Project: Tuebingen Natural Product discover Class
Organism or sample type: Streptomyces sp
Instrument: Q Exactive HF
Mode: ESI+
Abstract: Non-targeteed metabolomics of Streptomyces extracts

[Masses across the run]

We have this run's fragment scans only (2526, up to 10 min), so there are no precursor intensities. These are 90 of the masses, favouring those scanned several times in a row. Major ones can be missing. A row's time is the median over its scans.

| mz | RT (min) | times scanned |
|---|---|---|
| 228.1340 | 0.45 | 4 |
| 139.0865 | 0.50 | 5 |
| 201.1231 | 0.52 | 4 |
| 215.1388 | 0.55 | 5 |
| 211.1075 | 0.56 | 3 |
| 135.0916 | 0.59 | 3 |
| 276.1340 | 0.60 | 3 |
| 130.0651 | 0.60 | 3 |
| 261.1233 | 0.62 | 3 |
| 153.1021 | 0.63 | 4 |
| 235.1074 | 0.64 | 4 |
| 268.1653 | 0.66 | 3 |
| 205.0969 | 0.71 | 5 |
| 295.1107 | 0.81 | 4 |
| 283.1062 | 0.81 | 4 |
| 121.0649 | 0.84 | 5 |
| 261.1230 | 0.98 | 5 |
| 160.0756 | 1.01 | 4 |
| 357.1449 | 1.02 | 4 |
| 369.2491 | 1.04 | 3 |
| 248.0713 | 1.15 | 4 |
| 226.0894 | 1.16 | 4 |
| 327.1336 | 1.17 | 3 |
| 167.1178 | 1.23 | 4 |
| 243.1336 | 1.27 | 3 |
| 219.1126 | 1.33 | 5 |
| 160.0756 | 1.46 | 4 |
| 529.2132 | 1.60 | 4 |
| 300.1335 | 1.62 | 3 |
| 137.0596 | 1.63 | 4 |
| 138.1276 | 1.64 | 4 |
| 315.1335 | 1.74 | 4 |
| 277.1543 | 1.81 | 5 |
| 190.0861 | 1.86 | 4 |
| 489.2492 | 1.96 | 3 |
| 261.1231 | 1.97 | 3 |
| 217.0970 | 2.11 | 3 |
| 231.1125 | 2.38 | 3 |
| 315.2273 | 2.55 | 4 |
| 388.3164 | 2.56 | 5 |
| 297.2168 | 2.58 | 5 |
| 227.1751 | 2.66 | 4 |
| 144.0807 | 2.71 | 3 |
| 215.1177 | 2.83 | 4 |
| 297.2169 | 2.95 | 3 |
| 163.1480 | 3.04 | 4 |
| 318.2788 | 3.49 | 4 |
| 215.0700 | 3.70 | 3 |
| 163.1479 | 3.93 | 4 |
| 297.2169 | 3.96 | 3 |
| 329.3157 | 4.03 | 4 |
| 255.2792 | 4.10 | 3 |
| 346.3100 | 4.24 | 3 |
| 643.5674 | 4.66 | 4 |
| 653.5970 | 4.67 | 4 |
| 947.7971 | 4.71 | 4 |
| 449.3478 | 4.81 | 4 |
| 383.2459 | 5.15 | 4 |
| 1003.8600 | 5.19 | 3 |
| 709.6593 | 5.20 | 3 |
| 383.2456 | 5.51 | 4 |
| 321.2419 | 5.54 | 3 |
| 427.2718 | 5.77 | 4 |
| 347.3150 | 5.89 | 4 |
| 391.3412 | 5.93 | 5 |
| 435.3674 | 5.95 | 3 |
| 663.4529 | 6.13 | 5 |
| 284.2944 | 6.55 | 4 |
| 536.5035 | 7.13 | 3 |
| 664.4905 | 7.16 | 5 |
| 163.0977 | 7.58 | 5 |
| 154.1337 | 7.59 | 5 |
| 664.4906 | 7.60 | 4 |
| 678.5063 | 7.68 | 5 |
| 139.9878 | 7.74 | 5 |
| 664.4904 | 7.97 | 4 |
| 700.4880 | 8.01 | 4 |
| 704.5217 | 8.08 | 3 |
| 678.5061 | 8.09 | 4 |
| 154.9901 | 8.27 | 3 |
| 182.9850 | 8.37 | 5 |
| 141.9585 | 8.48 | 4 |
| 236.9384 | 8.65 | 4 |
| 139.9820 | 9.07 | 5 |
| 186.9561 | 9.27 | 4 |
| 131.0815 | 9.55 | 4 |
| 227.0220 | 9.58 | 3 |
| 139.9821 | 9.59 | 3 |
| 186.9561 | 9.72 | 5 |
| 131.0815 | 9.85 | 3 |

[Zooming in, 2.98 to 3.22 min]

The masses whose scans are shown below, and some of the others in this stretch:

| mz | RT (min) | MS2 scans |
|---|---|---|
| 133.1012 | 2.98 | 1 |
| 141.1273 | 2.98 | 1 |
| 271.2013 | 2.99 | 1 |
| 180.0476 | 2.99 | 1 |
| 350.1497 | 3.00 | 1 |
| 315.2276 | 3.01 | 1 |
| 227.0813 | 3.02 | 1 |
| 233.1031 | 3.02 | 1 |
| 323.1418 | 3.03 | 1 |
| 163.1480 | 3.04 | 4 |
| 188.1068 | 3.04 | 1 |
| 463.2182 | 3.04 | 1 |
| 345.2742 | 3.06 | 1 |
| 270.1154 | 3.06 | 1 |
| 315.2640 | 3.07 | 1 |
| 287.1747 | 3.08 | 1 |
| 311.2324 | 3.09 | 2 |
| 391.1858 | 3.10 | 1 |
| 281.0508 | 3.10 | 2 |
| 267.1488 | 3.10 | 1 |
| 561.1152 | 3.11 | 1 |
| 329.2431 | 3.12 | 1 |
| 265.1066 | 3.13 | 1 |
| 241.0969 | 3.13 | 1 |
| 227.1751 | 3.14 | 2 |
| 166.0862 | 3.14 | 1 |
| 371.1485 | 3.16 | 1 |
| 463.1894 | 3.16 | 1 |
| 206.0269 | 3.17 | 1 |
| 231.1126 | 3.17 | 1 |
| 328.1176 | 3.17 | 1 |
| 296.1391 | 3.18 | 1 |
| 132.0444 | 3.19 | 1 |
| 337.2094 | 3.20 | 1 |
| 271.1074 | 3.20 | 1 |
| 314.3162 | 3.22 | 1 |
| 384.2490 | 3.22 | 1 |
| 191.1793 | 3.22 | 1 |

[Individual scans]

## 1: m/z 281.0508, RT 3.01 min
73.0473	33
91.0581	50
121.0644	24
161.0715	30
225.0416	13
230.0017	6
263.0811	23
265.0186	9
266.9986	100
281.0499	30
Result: Likely siloxane background ion. Estimated probability 0.95.

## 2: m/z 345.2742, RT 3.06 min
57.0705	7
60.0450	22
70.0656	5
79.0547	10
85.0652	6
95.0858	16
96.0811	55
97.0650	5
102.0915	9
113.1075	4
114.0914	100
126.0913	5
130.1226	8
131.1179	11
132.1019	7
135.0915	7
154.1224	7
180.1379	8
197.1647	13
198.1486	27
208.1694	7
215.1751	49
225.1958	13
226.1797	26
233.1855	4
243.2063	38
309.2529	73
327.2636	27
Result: Ion C18H37N2O4+, likely [M+H]+ of C18H36N2O4; structure open. Estimated probability 0.96.
Annotated peaks: 57.0705: C4H9+ | 60.0450: C2H6NO+ | 70.0656: C4H8N+ | 79.0547: C6H7+ | 85.0652: C5H9O+ | 95.0858: C7H11+ | 96.0811: C6H10N+ | 97.0650: C6H9O+ | 102.0915: C5H12NO+ | 113.1075: C6H13N2+ | 114.0914: C6H12NO+ | 126.0913: C7H12NO+ | 130.1226: C7H16NO+ | 131.1179: C6H15N2O+ | 132.1019: C6H14NO2+ | 135.0915: C8H11N2+ | 154.1224: C9H16NO+ | 180.1379: C11H18NO+ | 197.1647: C11H21N2O+ | 198.1486: C11H20NO2+ | 215.1751: C11H23N2O2+ | 225.1958: C13H25N2O+ | 226.1797: C13H24NO2+ | 243.2063: C13H27N2O2+ | 309.2529: C18H33N2O2+ (2 H2O lost) | 327.2636: C18H35N2O3+ (H2O lost)

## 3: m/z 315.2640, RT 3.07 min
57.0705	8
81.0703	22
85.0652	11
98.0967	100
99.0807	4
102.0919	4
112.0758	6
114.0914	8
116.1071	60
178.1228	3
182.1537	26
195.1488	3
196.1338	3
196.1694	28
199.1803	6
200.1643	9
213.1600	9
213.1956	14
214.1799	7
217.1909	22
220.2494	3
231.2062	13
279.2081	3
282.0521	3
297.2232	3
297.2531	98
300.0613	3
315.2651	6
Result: Ion C17H35N2O3+, likely [M+H]+ of C17H34N2O3; structure open. Estimated probability 0.86.
Annotated peaks: 57.0705: C4H9+ | 81.0703: C6H9+ | 85.0652: C5H9O+ | 98.0967: C6H12N+ | 99.0807: C6H11O+ | 102.0919: C5H12NO+ | 112.0758: C6H10NO+ | 114.0914: C6H12NO+ | 116.1071: C6H14NO+ | 182.1537: C11H20NO+ | 196.1694: C12H22NO+ | 199.1803: C11H23N2O+ | 200.1643: C11H22NO2+ | 213.1600: C11H21N2O2+ | 213.1956: C12H25N2O+ | 214.1799: C12H24NO2+ | 217.1909: C11H25N2O2+ (C6H10O lost) | 231.2062: C12H27N2O2+ (C5H8O lost) | 297.2531: C17H33N2O2+ (H2O lost) | 315.2651: C17H35N2O3+ precursor

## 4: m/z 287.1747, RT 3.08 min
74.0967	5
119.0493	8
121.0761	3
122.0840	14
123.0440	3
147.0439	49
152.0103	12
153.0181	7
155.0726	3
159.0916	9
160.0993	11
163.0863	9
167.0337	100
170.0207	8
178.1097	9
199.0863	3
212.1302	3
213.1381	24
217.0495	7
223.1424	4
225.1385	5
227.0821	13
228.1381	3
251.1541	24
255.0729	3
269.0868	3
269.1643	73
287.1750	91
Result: Neutral losses: H2O to 269.1643, 2 H2O to 251.1541. By mass alone: 163.0863 C9H11N2O+, 159.0916 C10H11N2+.

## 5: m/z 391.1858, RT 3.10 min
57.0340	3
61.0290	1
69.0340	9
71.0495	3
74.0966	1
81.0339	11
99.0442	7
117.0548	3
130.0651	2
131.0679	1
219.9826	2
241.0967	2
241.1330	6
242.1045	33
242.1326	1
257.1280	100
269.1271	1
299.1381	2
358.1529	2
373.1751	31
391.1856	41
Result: Ion C20H27N2O6+, likely [M+H]+ of C20H26N2O6; structure open. Estimated probability 0.77.
Annotated peaks: 69.0340: C4H5O+ | 81.0339: C5H5O+ | 99.0442: C5H7O2+ | 241.1330: C15H17N2O+ | 242.1045: C14H14N2O2+• | 257.1280: C15H17N2O2+ | 373.1751: C20H25N2O5+ (H2O lost) | 391.1856: C20H27N2O6+ precursor

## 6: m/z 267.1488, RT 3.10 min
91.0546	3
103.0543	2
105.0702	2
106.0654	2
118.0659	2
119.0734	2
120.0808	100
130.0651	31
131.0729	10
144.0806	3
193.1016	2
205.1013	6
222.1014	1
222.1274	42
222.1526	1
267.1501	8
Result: The ion is C17H19N2O+. Estimated probability 0.99.
Annotated peaks: 120.0808: C8H10N+ | 130.0651: C9H8N+ | 131.0729: C9H9N+• | 205.1013: C16H13+ (CH6N2O lost) | 222.1274: C16H16N+ (CH3NO lost) | 267.1501: C17H19N2O+ precursor

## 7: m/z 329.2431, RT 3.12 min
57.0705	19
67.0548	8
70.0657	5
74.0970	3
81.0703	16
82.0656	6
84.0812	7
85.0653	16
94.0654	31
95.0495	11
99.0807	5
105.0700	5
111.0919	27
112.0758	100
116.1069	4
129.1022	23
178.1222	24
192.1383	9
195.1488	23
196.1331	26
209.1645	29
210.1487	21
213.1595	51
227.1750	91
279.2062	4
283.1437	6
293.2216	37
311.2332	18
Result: Ion C17H33N2O4+, likely [M+H]+ of C17H32N2O4; structure open. Estimated probability 0.98.
Annotated peaks: 57.0705: C4H9+ | 67.0548: C5H7+ | 70.0657: C4H8N+ | 81.0703: C6H9+ | 82.0656: C5H8N+ | 84.0812: C5H10N+ | 85.0653: C5H9O+ | 94.0654: C6H8N+ | 95.0495: C6H7O+ | 99.0807: C6H11O+ | 105.0700: C8H9+ | 111.0919: C6H11N2+ | 112.0758: C6H10NO+ | 129.1022: C6H13N2O+ | 178.1222: C11H16NO+ | 195.1488: C11H19N2O+ | 196.1331: C11H18NO2+ | 209.1645: C12H21N2O+ | 210.1487: C12H20NO2+ | 213.1595: C11H21N2O2+ | 227.1750: C12H23N2O2+ | 293.2216: C17H29N2O2+ (2 H2O lost) | 311.2332: C17H31N2O3+ (H2O lost)

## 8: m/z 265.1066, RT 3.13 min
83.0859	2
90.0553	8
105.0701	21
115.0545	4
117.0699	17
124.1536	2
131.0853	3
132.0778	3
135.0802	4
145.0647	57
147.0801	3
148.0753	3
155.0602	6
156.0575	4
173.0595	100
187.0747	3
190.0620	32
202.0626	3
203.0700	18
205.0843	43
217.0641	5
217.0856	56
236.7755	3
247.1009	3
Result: The ion is C14H17O5+. Estimated probability 1.00.
Annotated peaks: 105.0701: C8H9+ | 117.0699: C9H9+ | 145.0647: C10H9O+ | 173.0595: C11H9O2+ (C3H8O3 lost) | 190.0620: C11H10O3+• | 203.0700: C12H11O3+ (C2H6O2 lost) | 217.0856: C13H13O3+ (CH4O2 lost)

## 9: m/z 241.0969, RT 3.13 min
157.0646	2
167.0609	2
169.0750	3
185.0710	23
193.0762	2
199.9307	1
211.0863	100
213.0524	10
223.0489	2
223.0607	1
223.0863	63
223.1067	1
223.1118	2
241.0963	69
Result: Ion C14H13N2O2+, likely [M+H]+ of C14H12N2O2; structure open. Estimated probability 1.00.
Structure candidates for C14H12N2O2 [M+H]+, most likely first: 21% 3-hydroxy-1-(9H-pyrido[3,4-b]indol-1-yl)propan-1-one, O=C(CCO)c1nccc2c1[nH]c1ccccc12 (in silico) | 79% not listed
Annotated peaks: 185.0710: C11H9N2O+ (C3H4O lost) | 211.0863: C13H11N2O+ (CH2O lost) | 223.0863: C14H11N2O+ (H2O lost) | 241.0963: C14H13N2O2+ precursor

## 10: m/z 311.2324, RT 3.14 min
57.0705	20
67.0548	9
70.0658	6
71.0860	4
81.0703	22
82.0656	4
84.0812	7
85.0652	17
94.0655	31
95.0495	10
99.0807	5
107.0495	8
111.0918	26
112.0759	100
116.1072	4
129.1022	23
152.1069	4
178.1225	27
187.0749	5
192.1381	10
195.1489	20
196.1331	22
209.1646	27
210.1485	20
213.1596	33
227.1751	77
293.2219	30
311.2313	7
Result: Appears at about the same time as scan 7, and together they fit one molecule, C17H32N2O4, as [M+H]+ there and [M+H-H2O]+ here. So this ion is probably C17H31N2O3+.
Annotated peaks: 57.0705: C4H9+ | 67.0548: C5H7+ | 70.0658: C4H8N+ | 81.0703: C6H9+ | 84.0812: C5H10N+ | 85.0652: C5H9O+ | 94.0655: C6H8N+ | 95.0495: C6H7O+ | 99.0807: C6H11O+ | 107.0495: C7H7O+ | 111.0918: C6H11N2+ | 112.0759: C6H10NO+ | 129.1022: C6H13N2O+ | 178.1225: C11H16NO+ | 192.1381: C12H18NO+ | 195.1489: C11H19N2O+ | 196.1331: C11H18NO2+ | 209.1646: C12H21N2O+ | 210.1485: C12H20NO2+ | 213.1596: C11H21N2O2+ (C6H10O lost) | 227.1751: C12H23N2O2+ (C5H8O lost) | 293.2219: C17H29N2O2+ (H2O lost) | 311.2313: C17H31N2O3+ precursor

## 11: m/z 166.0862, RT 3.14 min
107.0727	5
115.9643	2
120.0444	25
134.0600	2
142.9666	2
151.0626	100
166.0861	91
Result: Ion C9H12NO2+, likely [M+H]+ of C9H11NO2; structure open. Estimated probability 1.00. Class: Benzene and substituted derivatives.
Structure candidates for C9H11NO2 [M+H]+, most likely first: 48% methyl 4-(methylamino)benzoate, CNc1ccc(C(=O)OC)cc1 | 8% 4-(Dimethylamino)benzoic acid, CN(C)c1ccc(C(=O)O)cc1 | 44% not listed
Annotated peaks: 120.0444: C7H6NO+ (C2H6O lost) | 151.0626: C8H9NO2+• | 166.0861: C9H12NO2+ precursor

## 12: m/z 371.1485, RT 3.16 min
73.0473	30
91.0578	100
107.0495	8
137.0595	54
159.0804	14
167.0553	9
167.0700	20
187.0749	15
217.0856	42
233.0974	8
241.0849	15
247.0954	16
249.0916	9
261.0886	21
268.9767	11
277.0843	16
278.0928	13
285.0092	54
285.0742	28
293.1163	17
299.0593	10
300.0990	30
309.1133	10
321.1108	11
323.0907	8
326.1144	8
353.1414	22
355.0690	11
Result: Tentative composition C21H23O6+.

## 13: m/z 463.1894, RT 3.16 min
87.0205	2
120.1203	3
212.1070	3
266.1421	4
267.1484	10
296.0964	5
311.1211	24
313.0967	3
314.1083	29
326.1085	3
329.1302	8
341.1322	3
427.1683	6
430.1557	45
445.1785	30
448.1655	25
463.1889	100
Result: Neutral losses: H2O to 445.1785, 2 H2O to 427.1683.

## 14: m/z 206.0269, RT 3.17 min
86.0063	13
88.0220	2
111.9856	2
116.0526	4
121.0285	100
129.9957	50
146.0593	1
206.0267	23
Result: Ion C10H8NO2S+, likely [M+H]+ of C10H7NO2S; structure open. Estimated probability 0.98. Class: Organooxygen compounds.
Structure candidates for C10H7NO2S [M+H]+, most likely first: 44% (4-hydroxyphenyl)-(1,3-thiazol-2-yl)methanone, O=C(c1ccc(O)cc1)c1nccs1 | 32% (2-hydroxyphenyl)-(1,3-thiazol-2-yl)methanone, O=C(c1nccs1)c1ccccc1O | 24% not listed
Annotated peaks: 86.0063: C3H4NS+ | 121.0285: C7H5O2+ (C3H3NS lost) | 129.9957: C4H4NO2S+ (C6H4 lost) | 206.0267: C10H8NO2S+ precursor

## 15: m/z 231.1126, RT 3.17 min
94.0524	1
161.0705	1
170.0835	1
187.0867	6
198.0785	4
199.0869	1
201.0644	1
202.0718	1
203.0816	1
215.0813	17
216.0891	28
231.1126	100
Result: Ion C13H15N2O2+, likely [M+H]+ of C13H14N2O2; structure open. Estimated probability 0.93.
Annotated peaks: 187.0867: C11H11N2O+ (C2H4O lost) | 198.0785: C12H10N2O+• | 215.0813: C12H11N2O2+ (CH4 lost) | 216.0891: C12H12N2O2+• | 231.1126: C13H15N2O2+ precursor

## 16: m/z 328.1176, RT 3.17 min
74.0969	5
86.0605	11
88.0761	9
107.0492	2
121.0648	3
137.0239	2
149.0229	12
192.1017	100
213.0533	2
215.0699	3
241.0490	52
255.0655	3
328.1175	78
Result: Tentative composition C18H18NO5+. Estimated probability 0.54.
Annotated peaks: 86.0605: C4H8NO+ | 88.0761: C4H10NO+ | 149.0229: C8H5O3+ | 192.1017: C11H14NO2+ | 241.0490: C14H9O4+ (C4H9NO lost) | 328.1175: C18H18NO5+ precursor

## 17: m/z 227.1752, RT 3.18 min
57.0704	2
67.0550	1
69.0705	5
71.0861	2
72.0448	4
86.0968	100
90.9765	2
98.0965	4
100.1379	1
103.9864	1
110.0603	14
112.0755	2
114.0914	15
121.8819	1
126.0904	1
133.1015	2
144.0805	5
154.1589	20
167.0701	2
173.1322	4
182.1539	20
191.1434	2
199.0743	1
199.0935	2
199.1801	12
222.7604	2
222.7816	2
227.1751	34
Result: The ion is C12H23N2O2+. Estimated probability 1.00. Class: Carboxylic acids and derivatives. Possibly formed in the source.
Annotated peaks: 69.0705: C5H9+ | 86.0968: C5H12N+ | 110.0603: C6H8NO+ | 114.0914: C6H12NO+ | 154.1589: C10H20N+ (C2H3NO2 lost) | 182.1539: C11H20NO+ (CH3NO lost) | 199.1801: C11H23N2O+ (CO lost) | 227.1751: C12H23N2O2+ precursor

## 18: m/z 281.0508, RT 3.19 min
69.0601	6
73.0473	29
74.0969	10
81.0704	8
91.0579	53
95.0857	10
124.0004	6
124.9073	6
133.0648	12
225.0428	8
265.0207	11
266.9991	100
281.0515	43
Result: Likely siloxane background ion. Estimated probability 0.95.

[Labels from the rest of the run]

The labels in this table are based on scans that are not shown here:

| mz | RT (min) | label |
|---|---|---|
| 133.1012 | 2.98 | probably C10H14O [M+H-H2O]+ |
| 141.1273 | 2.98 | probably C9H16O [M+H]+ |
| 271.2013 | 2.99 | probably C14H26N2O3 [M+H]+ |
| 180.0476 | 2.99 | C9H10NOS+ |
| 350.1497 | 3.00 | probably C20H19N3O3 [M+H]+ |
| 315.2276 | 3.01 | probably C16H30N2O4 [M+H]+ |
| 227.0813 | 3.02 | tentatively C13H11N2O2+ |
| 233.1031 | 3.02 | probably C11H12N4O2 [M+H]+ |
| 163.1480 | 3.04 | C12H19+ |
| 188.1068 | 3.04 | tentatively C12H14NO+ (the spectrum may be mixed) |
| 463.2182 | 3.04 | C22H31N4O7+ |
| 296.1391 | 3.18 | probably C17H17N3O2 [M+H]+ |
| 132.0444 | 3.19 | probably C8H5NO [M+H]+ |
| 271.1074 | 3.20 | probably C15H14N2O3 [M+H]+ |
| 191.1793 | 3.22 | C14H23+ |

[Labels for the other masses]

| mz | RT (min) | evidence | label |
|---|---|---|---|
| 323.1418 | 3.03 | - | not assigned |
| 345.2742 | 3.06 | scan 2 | probably C18H36N2O4 [M+H]+ |
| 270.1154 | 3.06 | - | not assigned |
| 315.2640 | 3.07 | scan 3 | probably C17H34N2O3 [M+H]+ |
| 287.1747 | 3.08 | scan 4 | not assigned |
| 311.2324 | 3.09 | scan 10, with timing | probably [M+H-H2O]+ of the molecule that gives 329.2431 (C17H32N2O4) |
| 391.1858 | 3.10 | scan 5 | probably C20H26N2O6 [M+H]+ |
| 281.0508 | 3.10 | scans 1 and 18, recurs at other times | probably a siloxane background ion (perhaps background, or a peak's tail) |
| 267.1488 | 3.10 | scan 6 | C17H19N2O+ |
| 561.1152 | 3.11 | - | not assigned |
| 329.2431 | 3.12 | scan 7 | probably C17H32N2O4 [M+H]+ |
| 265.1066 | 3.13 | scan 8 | C14H17O5+ |
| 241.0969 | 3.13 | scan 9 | probably C14H12N2O2 [M+H]+ |
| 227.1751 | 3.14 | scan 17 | C12H23N2O2+ |
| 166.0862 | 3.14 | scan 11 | probably C9H11NO2 [M+H]+ |
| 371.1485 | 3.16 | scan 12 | tentatively C21H23O6+ |
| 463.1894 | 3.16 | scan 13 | not assigned |
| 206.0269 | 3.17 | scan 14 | probably C10H7NO2S [M+H]+ |
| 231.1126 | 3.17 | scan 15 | probably C13H14N2O2 [M+H]+ |
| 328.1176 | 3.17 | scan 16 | tentatively C18H18NO5+ |
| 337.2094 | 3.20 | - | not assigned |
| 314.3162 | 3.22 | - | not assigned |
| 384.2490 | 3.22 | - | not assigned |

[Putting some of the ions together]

- At 3.12 min, 2 masses probably come from one molecule, C17H32N2O4: 329.2431 [M+H]+ and 311.2324 [M+H-H2O]+.